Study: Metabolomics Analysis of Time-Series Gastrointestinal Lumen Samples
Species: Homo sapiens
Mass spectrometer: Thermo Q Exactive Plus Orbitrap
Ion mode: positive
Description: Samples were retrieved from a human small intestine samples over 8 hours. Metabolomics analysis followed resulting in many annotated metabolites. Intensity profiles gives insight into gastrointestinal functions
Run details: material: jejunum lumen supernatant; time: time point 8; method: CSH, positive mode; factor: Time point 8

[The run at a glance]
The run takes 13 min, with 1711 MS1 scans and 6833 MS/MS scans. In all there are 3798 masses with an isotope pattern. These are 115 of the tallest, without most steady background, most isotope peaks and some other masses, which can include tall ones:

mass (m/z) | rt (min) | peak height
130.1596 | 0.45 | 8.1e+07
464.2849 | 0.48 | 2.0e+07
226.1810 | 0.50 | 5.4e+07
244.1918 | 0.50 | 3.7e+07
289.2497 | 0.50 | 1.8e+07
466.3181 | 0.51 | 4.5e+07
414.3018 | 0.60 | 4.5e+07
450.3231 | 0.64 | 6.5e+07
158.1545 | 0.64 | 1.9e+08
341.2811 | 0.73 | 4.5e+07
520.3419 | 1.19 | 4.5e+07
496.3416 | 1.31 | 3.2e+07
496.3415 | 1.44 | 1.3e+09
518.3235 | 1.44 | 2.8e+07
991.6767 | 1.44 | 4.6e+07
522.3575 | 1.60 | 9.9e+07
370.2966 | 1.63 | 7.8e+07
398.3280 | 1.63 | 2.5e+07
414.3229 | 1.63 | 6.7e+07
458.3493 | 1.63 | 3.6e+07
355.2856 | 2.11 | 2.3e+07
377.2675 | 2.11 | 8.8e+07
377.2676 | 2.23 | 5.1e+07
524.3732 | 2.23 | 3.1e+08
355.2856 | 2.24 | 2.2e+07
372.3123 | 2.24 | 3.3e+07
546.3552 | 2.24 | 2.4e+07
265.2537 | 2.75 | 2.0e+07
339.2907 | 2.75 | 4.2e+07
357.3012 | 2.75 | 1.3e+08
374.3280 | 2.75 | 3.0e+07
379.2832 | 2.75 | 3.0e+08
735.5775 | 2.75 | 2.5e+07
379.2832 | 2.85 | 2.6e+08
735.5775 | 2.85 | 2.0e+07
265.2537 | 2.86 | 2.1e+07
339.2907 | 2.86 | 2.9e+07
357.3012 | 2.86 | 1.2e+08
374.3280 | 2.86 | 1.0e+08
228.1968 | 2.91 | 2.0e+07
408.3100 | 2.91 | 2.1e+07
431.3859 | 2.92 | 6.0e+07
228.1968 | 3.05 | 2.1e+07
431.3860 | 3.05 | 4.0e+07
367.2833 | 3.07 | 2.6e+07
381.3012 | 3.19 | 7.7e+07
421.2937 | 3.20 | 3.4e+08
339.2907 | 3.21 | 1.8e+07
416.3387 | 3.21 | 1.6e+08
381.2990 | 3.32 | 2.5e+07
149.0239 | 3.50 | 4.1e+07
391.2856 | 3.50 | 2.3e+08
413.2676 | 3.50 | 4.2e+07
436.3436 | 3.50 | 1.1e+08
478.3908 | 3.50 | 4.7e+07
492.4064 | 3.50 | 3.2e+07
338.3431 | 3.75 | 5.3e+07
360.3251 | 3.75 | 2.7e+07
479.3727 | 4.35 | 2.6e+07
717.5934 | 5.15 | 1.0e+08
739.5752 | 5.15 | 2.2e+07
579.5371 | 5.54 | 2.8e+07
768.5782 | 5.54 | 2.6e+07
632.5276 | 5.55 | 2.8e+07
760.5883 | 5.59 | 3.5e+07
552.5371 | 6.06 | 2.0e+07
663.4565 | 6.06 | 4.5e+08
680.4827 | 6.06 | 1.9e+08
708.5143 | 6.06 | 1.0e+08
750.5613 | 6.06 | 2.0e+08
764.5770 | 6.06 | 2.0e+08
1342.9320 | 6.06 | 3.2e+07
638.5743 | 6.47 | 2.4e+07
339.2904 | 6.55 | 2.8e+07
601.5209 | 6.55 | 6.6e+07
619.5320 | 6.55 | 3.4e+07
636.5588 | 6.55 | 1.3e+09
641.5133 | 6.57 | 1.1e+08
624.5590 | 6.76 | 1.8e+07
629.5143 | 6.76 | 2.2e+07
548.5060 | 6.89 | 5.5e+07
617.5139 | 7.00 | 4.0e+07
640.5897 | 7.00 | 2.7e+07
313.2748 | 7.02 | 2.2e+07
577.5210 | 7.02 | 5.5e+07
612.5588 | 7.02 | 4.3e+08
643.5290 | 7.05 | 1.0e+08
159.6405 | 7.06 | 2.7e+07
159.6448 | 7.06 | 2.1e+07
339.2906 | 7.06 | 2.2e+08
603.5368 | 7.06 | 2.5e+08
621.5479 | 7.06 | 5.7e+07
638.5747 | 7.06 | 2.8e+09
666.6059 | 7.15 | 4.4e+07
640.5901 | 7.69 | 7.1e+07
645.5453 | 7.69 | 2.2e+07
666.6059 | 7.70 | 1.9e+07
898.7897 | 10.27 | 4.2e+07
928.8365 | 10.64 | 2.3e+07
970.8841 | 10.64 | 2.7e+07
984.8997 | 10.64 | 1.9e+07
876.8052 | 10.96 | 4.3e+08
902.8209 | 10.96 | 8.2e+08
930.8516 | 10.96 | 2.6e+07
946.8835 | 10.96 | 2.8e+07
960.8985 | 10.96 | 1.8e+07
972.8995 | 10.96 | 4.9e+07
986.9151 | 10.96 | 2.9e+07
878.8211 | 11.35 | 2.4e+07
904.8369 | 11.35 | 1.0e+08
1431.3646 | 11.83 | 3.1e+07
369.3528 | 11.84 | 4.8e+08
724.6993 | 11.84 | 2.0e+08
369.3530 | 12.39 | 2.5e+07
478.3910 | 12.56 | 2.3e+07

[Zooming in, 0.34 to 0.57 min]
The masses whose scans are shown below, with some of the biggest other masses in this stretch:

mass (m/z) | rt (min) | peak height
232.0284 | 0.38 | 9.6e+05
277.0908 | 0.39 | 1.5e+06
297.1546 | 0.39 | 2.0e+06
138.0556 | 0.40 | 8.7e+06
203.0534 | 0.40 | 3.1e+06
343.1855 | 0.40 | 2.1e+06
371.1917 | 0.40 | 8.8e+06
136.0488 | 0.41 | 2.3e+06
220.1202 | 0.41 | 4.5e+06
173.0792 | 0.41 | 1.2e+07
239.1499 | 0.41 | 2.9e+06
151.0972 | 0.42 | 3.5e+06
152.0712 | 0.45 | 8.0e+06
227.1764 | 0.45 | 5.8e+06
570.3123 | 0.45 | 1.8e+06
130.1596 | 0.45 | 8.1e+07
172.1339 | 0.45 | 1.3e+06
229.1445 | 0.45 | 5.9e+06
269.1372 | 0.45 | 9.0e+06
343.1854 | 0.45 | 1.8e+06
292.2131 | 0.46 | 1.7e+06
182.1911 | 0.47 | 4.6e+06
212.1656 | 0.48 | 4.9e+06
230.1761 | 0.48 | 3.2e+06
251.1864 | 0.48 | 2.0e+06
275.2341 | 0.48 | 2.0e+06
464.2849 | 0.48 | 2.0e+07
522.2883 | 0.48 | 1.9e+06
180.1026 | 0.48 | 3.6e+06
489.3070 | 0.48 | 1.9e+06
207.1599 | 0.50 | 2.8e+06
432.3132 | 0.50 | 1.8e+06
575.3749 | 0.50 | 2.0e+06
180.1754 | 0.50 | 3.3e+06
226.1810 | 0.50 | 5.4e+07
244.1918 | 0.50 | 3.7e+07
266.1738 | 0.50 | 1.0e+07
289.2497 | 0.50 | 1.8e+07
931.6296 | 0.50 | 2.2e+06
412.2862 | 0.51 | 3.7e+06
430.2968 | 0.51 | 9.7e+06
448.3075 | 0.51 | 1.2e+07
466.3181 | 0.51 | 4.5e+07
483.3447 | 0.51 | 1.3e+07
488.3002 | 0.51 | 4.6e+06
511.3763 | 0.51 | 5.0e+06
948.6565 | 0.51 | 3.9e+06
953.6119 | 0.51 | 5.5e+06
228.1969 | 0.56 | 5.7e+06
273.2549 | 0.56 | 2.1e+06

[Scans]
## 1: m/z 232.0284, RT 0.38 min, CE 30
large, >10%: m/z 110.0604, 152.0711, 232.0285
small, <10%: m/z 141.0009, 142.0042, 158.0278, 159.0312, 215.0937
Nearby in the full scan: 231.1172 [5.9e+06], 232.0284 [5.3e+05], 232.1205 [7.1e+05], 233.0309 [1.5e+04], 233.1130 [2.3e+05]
Likely Paracetamol sulfate, CC(=O)Nc1ccc(OS(=O)(=O)O)cc1 (C8H9NO5S, [M+H]+). Class: Organic sulfuric acids and derivatives. The spectrum may be mixed.
Ranked candidates for C8H9NO5S [M+H]+: Paracetamol sulfate, CC(=O)Nc1ccc(OS(=O)(=O)O)cc1: 86%; none of these: 14%
Annotated peaks: 110.0604 = C6H8NO+; 152.0711 = C8H10NO2+ (SO3 lost); 232.0285 = precursor

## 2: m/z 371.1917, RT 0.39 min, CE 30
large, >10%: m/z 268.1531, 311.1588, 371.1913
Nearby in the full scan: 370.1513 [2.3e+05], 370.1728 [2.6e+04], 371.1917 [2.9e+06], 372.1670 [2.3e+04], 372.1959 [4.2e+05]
The ion is C14H28N4NaO6+.
Annotated peaks: 268.1531 = C12H23NNaO4+; 311.1588 = C13H24N2NaO5+ (CH4N2O lost); 371.1913 = precursor

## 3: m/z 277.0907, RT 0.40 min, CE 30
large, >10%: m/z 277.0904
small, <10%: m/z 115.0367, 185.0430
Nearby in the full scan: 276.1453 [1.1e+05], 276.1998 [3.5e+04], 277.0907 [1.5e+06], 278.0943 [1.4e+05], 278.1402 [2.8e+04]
Ion C9H18NaO8+, likely [M+Na]+ of C9H18O8; structure open. Class: Glycerolipids.
Ranked candidates for C9H18O8 [M+Na]+: OCC(O)COC1OC(CO)C(O)C(O)C1O: 43%; 2-(alpha-galactosyl)glycerol, OCC(CO)OC1OC(CO)C(O)C(O)C1O: 29%; none of these: 28%
Annotated peaks: 115.0367 = C3H8NaO3+; 185.0430 = C6H10NaO5+ (C3H8O3 lost); 277.0904 = precursor

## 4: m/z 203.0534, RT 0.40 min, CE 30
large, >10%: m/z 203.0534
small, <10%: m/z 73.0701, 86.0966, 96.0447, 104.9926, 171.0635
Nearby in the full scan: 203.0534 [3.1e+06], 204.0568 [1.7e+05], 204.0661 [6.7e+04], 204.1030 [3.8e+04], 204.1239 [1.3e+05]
By mass alone: 96.0447 C5H6NO+.

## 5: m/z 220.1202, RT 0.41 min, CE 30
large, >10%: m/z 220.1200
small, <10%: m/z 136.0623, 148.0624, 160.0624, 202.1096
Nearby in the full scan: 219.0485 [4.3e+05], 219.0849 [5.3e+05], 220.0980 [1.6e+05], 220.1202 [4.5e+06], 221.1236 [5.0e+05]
Ion C10H14N5O+, likely [M+H]+ of C10H13N5O; structure open.
Ranked candidates for C10H13N5O [M+H]+: Zeatin, CC(=CCNc1nc[nH]c2ncnc1-2)CO: 44%; none of these: 56%
Annotated peaks: 136.0623 = C5H6N5+ (C5H8O lost); 148.0624 = C6H6N5+ (C4H8O lost); 160.0624 = C7H6N5+ (C3H8O lost); 202.1096 = C10H12N5+ (H2O lost); 220.1200 = precursor

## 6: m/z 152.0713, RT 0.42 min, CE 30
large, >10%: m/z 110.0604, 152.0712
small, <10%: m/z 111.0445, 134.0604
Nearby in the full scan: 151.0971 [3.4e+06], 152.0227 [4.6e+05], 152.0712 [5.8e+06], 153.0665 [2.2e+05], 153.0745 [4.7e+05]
The ion is C8H10NO2+. May be an in-source fragment.
Annotated peaks: 110.0604 = C6H8NO+ (C2H2O lost); 152.0712 = precursor

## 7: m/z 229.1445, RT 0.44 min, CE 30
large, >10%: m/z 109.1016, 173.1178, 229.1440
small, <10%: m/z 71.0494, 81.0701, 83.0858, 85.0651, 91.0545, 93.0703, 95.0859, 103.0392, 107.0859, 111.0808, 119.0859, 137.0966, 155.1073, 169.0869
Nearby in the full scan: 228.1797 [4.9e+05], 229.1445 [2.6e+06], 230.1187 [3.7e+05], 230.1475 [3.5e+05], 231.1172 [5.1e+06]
Ion C12H21O4+, likely [M+H]+ of C12H20O4; structure open.
Annotated peaks: 81.0701 = C6H9+; 83.0858 = C6H11+; 95.0859 = C7H11+; 109.1016 = C8H13+; 119.0859 = C9H11+; 137.0966 = C9H13O+ (C3H8O3 lost); 155.1073 = C9H15O2+ (C3H6O2 lost); 173.1178 = C9H17O3+ (C3H4O lost); 229.1440 = precursor

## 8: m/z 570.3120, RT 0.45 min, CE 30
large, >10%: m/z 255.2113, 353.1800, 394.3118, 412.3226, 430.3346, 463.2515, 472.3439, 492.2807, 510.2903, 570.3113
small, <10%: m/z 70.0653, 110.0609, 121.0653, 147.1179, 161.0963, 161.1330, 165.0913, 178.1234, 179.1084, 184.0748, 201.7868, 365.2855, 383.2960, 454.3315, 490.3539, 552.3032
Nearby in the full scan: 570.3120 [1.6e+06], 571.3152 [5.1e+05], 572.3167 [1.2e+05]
Ion C29H48NO8S+, likely [M+H]+ of C29H47NO8S; structure open. Class: Steroids and steroid derivatives.
Annotated peaks: 70.0653 = C4H8N+; 121.0653 = C8H9O+; 161.0963 = C11H13O+; 161.1330 = C12H17+; 255.2113 = C19H27+; 353.1800 = C19H29O4S+; 365.2855 = C26H37O+; 394.3118 = C27H40NO+; 412.3226 = C27H42NO2+; 454.3315 = C26H46O6+•; 472.3439 = C29H46NO4+ (H2O4S lost); 490.3539 = C29H48NO5+ (SO3 lost); 492.2807 = C27H42NO5S+ (C2H6O3 lost); 510.2903 = C27H44NO6S+ (C2H4O2 lost); 570.3113 = precursor

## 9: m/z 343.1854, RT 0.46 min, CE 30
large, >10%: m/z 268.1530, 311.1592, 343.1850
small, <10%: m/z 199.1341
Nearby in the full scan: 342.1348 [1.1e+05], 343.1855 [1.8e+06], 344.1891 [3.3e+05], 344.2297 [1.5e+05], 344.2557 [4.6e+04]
Ion formula probably C14H28N2NaO6+.
Annotated peaks: 268.1530 = C12H23NNaO4+ (C2H5NO2 lost); 311.1592 = C13H24N2NaO5+ (CH4O lost); 343.1850 = precursor

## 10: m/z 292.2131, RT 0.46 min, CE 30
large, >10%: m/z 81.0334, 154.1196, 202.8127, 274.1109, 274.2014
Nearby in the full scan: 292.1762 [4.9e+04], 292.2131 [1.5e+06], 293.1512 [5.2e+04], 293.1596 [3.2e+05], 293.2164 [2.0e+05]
The ion is C14H30NO5+.
Annotated peaks: 81.0334 = C5H5O+; 274.2014 = C14H28NO4+ (H2O lost)

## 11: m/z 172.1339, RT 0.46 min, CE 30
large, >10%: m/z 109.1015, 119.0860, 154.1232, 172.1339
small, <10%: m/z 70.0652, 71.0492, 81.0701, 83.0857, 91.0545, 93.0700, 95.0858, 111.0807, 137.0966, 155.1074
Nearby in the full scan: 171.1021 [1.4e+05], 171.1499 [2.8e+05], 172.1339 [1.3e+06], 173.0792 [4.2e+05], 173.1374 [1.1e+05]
The ion is C9H18NO2+.
Annotated peaks: 81.0701 = C6H9+ (C3H9NO2 lost); 83.0857 = C6H11+ (C3H7NO2 lost); 95.0858 = C7H11+ (C2H7NO2 lost); 109.1015 = C8H13+ (CH5NO2 lost); 111.0807 = C7H11O+ (C2H7NO lost); 119.0860 = C9H11+ (2 H2O + NH3 lost); 137.0966 = C9H13O+ (H2O + NH3 lost); 154.1232 = C9H16NO+ (H2O lost); 155.1074 = C9H15O2+ (NH3 lost); 172.1339 = precursor

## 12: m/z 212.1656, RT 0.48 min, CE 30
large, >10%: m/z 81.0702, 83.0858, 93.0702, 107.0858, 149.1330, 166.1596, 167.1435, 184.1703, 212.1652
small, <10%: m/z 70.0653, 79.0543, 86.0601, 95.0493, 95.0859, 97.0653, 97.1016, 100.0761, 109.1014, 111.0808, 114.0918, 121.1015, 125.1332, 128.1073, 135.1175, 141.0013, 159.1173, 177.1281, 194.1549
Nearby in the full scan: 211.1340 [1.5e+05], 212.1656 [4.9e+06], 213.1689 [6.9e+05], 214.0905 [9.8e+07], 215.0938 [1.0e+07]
The ion is C12H22NO2+.
Annotated peaks: 70.0653 = C4H8N+; 79.0543 = C6H7+; 81.0702 = C6H9+; 83.0858 = C6H11+; 86.0601 = C4H8NO+; 93.0702 = C7H9+; 95.0493 = C6H7O+; 95.0859 = C7H11+; 97.0653 = C6H9O+; 97.1016 = C7H13+; 100.0761 = C5H10NO+; 107.0858 = C8H11+; 109.1014 = C8H13+; 111.0808 = C7H11O+; 114.0918 = C6H12NO+ (C6H10O lost); 121.1015 = C9H13+ (C3H9NO2 lost); 125.1332 = C9H17+ (C3H5NO2 lost); 128.1073 = C7H14NO+ (C5H8O lost); 135.1175 = C10H15+ (C2H7NO2 lost); 149.1330 = C11H17+ (CH5NO2 lost); 159.1173 = C12H15+ (2 H2O + NH3 lost); 166.1596 = C11H20N+ (CH2O2 lost); 167.1435 = C11H19O+ (CH3NO lost); 177.1281 = C12H17O+ (H2O + NH3 lost); 184.1703 = C11H22NO+ (CO lost); 194.1549 = C12H20NO+ (H2O lost); 212.1652 = precursor

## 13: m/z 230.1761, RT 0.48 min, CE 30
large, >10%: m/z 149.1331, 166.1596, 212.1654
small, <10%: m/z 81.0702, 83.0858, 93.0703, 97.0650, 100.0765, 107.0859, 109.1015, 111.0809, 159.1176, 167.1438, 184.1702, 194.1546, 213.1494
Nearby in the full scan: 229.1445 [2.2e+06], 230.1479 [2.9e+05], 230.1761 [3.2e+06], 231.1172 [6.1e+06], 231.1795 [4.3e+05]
Ion C12H24NO3+, likely [M+H]+ of C12H23NO3; structure open. Class: Fatty Acyls.
Ranked candidates for C12H23NO3 [M+H]+: 12-amino-12-oxododecanoic acid, NC(=O)CCCCCCCCCCC(=O)O (in silico): 21%; none of these: 79%
Annotated peaks: 83.0858 = C6H11+; 149.1331 = C11H17+; 166.1596 = C11H20N+ (CH2O2 + H2O lost); 167.1438 = C11H19O+ (CH5NO2 lost); 184.1702 = C11H22NO+ (CH2O2 lost); 212.1654 = C12H22NO2+ (H2O lost)

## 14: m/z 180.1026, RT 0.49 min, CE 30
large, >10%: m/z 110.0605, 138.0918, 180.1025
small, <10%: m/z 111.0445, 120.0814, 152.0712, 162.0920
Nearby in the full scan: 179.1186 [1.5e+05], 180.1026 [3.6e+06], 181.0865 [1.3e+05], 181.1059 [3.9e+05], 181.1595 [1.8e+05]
The ion is C10H14NO2+. May be an in-source fragment.
Annotated peaks: 110.0605 = C6H8NO+ (C4H6O lost); 138.0918 = C8H12NO+ (C2H2O lost); 152.0712 = C8H10NO2+ (C2H4 lost); 162.0920 = C10H12NO+ (H2O lost); 180.1025 = precursor

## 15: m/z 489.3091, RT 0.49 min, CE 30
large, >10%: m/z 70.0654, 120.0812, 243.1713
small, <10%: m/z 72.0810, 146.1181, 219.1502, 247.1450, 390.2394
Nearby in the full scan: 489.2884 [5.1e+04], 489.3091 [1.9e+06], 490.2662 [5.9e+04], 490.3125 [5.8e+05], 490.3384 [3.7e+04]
The ion is C26H41N4O5+. Class: Polypeptides.
Annotated peaks: 70.0654 = C4H8N+; 72.0810 = C4H10N+; 120.0812 = C8H10N+; 146.1181 = C7H16NO2+; 219.1502 = C13H19N2O+; 243.1713 = C12H23N2O3+

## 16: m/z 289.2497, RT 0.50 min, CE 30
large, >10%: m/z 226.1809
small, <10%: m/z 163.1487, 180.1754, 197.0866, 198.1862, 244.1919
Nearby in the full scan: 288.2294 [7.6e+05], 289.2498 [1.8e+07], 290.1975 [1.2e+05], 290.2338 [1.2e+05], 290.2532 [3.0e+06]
Ion formula probably C15H33N2O3+.
Annotated peaks: 180.1754 = C12H22N+; 226.1809 = C13H24NO2+; 244.1919 = C13H26NO3+ (C2H7N lost)

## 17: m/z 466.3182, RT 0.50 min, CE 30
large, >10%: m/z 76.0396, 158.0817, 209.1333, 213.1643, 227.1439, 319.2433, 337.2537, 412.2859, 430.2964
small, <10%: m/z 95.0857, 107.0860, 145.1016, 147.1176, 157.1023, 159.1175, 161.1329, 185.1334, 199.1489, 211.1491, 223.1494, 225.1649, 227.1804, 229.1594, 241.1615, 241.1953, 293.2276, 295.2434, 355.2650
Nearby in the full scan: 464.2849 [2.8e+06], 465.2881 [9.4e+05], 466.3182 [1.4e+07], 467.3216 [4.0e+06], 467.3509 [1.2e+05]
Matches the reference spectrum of glycocholic acid. Formula C26H43NO6, ion [M+H]+, structure CC(CCC(=O)NCC(=O)O)C1CCC2C3C(O)CC4CC(O)CCC4(C)C3CC(O)C12C. Compound class: Steroids and steroid derivatives.
Annotated peaks: 76.0396 = C2H6NO2+; 95.0857 = C7H11+; 107.0860 = C8H11+; 145.1016 = C11H13+; 147.1176 = C11H15+; 157.1023 = C12H13+; 158.0817 = C7H12NO3+; 159.1175 = C12H15+; 161.1329 = C12H17+; 185.1334 = C14H17+; 199.1489 = C15H19+; 209.1333 = C16H17+; 211.1491 = C16H19+; 213.1643 = C16H21+; 223.1494 = C17H19+; 225.1649 = C17H21+; 227.1439 = C16H19O+; 227.1804 = C17H23+; 229.1594 = C16H21O+; 241.1953 = C18H25+; 319.2433 = C24H31+; 337.2537 = C24H33O+; 355.2650 = C24H35O2+; 412.2859 = C26H38NO3+ (3 H2O lost); 430.2964 = C26H40NO4+ (2 H2O lost)

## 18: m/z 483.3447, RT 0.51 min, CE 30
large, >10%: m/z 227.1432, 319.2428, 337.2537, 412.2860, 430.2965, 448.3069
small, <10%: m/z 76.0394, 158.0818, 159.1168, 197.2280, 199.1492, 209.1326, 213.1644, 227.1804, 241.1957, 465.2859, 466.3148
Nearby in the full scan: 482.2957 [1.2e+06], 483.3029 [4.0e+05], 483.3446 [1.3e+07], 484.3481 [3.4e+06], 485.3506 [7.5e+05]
Appears at about the same time as scan 17, and the two masses fit one molecule, C26H43NO6, as [M+H]+ there and [M+NH4]+ here. Tentative: glycocholic acid (C26H43NO6, [M+NH4]+), CC(CCC(=O)NCC(=O)O)C1CCC2C3C(O)CC4CC(O)CCC4(C)C3CC(O)C12C, or a close isomer. (Lipids and lipid-like molecules > Steroids and steroid derivatives).
Annotated peaks: 76.0394 = C2H6NO2+; 158.0818 = C7H12NO3+; 209.1326 = C16H17+; 213.1644 = C16H21+; 227.1432 = C16H19O+; 319.2428 = C24H31+; 337.2537 = C24H33O+; 412.2860 = C26H38NO3+

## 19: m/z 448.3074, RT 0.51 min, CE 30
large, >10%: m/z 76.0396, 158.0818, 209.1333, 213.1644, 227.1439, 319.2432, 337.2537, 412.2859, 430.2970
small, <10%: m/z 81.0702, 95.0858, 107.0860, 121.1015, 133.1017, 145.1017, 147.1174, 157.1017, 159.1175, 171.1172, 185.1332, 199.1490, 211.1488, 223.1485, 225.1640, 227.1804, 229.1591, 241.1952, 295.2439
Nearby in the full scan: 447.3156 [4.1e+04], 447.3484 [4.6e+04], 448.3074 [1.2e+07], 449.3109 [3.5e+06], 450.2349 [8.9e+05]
The ion is C26H42NO5+. Class: Steroids and steroid derivatives.
Annotated peaks: 76.0396 = C2H6NO2+; 95.0858 = C7H11+; 147.1174 = C11H15+; 158.0818 = C7H12NO3+; 159.1175 = C12H15+; 185.1332 = C14H17+; 199.1490 = C15H19+; 209.1333 = C16H17+; 211.1488 = C16H19+; 213.1644 = C16H21+; 225.1640 = C17H21+; 227.1439 = C16H19O+; 227.1804 = C17H23+; 241.1952 = C18H25+; 319.2432 = C24H31+; 337.2537 = C24H33O+; 412.2859 = C26H38NO3+ (2 H2O lost); 430.2970 = C26H40NO4+ (H2O lost)

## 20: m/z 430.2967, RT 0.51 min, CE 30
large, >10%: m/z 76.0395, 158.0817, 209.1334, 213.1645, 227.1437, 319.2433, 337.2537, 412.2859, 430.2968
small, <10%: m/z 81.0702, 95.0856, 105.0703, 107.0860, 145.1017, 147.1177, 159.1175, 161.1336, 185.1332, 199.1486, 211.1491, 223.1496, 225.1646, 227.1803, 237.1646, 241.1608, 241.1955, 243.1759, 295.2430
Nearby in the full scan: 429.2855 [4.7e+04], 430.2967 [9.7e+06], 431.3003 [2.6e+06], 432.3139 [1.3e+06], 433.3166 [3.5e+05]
Elutes with scan 17, and the two masses fit one molecule, C26H43NO6, as [M+H]+ there and [M+H-2H2O]+ here. The ion is then C26H40NO4+.
Annotated peaks: 76.0395 = C2H6NO2+; 107.0860 = C8H11+; 158.0817 = C7H12NO3+; 159.1175 = C12H15+; 199.1486 = C15H19+; 209.1334 = C16H17+; 211.1491 = C16H19+; 213.1645 = C16H21+; 225.1646 = C17H21+; 227.1437 = C16H19O+; 227.1803 = C17H23+; 241.1955 = C18H25+; 319.2433 = C24H31+; 337.2537 = C24H33O+ (C2H7NO3 lost); 412.2859 = C26H38NO3+ (H2O lost); 430.2968 = precursor

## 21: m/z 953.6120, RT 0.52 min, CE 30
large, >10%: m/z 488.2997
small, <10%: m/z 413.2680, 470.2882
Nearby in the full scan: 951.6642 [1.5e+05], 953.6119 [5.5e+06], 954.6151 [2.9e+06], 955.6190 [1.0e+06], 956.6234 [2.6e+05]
Elutes with scan 17, and the two masses fit one molecule, C26H43NO6, as [M+H]+ there and [2M+Na]+ here. So this ion is probably C52H86N2NaO12+.
Annotated peaks: 488.2997 = C26H43NNaO6+

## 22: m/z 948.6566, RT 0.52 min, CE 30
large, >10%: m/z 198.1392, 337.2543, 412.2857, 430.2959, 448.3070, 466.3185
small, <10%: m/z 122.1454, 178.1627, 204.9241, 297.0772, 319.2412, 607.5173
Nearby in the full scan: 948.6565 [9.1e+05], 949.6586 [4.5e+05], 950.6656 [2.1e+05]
Comes out with scan 17, and together they fit one molecule, C26H43NO6, as [M+H]+ there and [2M+NH4]+ here. Tentatively glycocholic acid, CC(CCC(=O)NCC(=O)O)C1CCC2C3C(O)CC4CC(O)CCC4(C)C3CC(O)C12C (C26H43NO6, [2M+NH4]+). Class: Steroids and steroid derivatives. Another ion of the same compound would help confirm this.
Annotated peaks: 297.0772 = C17H13O5+; 337.2543 = C24H33O+; 412.2857 = C26H38NO3+; 430.2959 = C26H40NO4+; 448.3070 = C26H42NO5+; 466.3185 = C26H44NO6+; 607.5173 = C34H71O8+

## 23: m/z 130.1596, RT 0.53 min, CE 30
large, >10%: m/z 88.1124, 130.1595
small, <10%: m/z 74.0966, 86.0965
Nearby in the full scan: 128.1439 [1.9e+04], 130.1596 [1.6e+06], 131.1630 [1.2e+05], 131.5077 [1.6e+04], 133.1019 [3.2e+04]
The ion is C8H20N+. Class: Organonitrogen compounds.
Annotated peaks: 74.0966 = C4H12N+ (C4H8 lost); 88.1124 = C5H14N+ (C3H6 lost); 130.1595 = precursor

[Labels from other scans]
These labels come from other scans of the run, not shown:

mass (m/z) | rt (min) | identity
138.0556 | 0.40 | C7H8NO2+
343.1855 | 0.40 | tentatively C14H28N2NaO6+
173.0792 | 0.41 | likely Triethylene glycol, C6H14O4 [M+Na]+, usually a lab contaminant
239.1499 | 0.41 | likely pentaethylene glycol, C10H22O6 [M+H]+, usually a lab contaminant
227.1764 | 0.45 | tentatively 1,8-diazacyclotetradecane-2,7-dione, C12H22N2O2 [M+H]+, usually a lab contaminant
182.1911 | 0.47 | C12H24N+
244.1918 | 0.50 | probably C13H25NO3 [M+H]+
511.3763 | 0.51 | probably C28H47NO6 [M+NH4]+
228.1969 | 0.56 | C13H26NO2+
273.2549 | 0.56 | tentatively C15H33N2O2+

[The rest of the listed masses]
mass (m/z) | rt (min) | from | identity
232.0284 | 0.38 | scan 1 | likely Paracetamol sulfate, C8H9NO5S [M+H]+ (the spectrum may be mixed)
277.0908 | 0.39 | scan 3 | probably C9H18O8 [M+Na]+
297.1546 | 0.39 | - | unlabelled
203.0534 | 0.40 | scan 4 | unlabelled
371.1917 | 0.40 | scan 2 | C14H28N4NaO6+
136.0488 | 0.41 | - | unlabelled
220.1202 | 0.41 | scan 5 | probably C10H13N5O [M+H]+
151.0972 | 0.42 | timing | probably [M+H]+ of the molecule that gives 173.0792 (likely Triethylene glycol), usually a lab contaminant
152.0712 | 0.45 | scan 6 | C8H10NO2+
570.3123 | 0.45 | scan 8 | probably C29H47NO8S [M+H]+
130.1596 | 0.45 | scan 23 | C8H20N+
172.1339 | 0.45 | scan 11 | C9H18NO2+
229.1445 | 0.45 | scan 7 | probably C12H20O4 [M+H]+
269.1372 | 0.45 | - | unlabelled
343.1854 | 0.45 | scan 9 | tentatively C14H28N2NaO6+
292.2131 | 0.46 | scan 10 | C14H30NO5+
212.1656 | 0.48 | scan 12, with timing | probably [M+H-H2O]+ of the molecule that gives 230.1761 (C12H23NO3)
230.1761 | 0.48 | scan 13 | probably C12H23NO3 [M+H]+
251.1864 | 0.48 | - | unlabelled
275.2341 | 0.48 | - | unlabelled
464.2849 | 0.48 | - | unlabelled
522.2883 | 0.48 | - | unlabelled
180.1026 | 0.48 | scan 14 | C10H14NO2+
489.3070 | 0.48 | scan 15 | C26H41N4O5+
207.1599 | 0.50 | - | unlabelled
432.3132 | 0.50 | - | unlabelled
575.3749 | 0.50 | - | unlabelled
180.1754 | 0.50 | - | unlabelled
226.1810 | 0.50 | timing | probably [M+H-H2O]+ of the molecule that gives 244.1918 (C13H25NO3)
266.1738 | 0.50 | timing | probably [M+Na]+ of the molecule that gives 244.1918 (C13H25NO3)
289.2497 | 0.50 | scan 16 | tentatively C15H33N2O3+
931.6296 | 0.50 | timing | probably [2M+H]+ of the molecule that gives 466.3181 (putatively glycocholic acid)
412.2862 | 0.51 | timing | probably an in-source fragment of the molecule that gives 466.3181 (putatively glycocholic acid)
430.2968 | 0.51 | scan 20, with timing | probably [M+H-2H2O]+ of the molecule that gives 466.3181 (putatively glycocholic acid)
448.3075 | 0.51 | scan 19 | C26H42NO5+
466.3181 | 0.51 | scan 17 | putatively glycocholic acid, C26H43NO6 [M+H]+
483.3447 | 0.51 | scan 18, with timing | probably [M+NH4]+ of the molecule that gives 466.3181 (putatively glycocholic acid)
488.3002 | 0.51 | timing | probably [M+Na]+ of the molecule that gives 466.3181 (putatively glycocholic acid)
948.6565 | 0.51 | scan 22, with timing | probably [2M+NH4]+ of the molecule that gives 466.3181 (putatively glycocholic acid)
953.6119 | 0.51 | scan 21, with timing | probably [2M+Na]+ of the molecule that gives 466.3181 (putatively glycocholic acid)

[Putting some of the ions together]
- At 0.41 min, 2 masses probably come from one molecule, likely Triethylene glycol (C6H14O4), usually a lab contaminant: 173.0792 [M+Na]+ and 151.0972 [M+H]+.
- At 0.48 min, 2 masses probably come from one molecule, C12H23NO3: 230.1761 [M+H]+ and 212.1656 [M+H-H2O]+.
- At 0.50 min, 3 masses probably come from one molecule, C13H25NO3: 244.1918 [M+H]+, 266.1738 [M+Na]+ and 226.1810 [M+H-H2O]+.
- At 0.51 min, 8 masses probably come from one molecule, putatively glycocholic acid (C26H43NO6): 466.3181 [M+H]+, 488.3002 [M+Na]+, 483.3447 [M+NH4]+, 430.2968 [M+H-2H2O]+, 931.6296 [2M+H]+, 953.6119 [2M+Na]+, 948.6565 [2M+NH4]+ and 412.2862 fragment.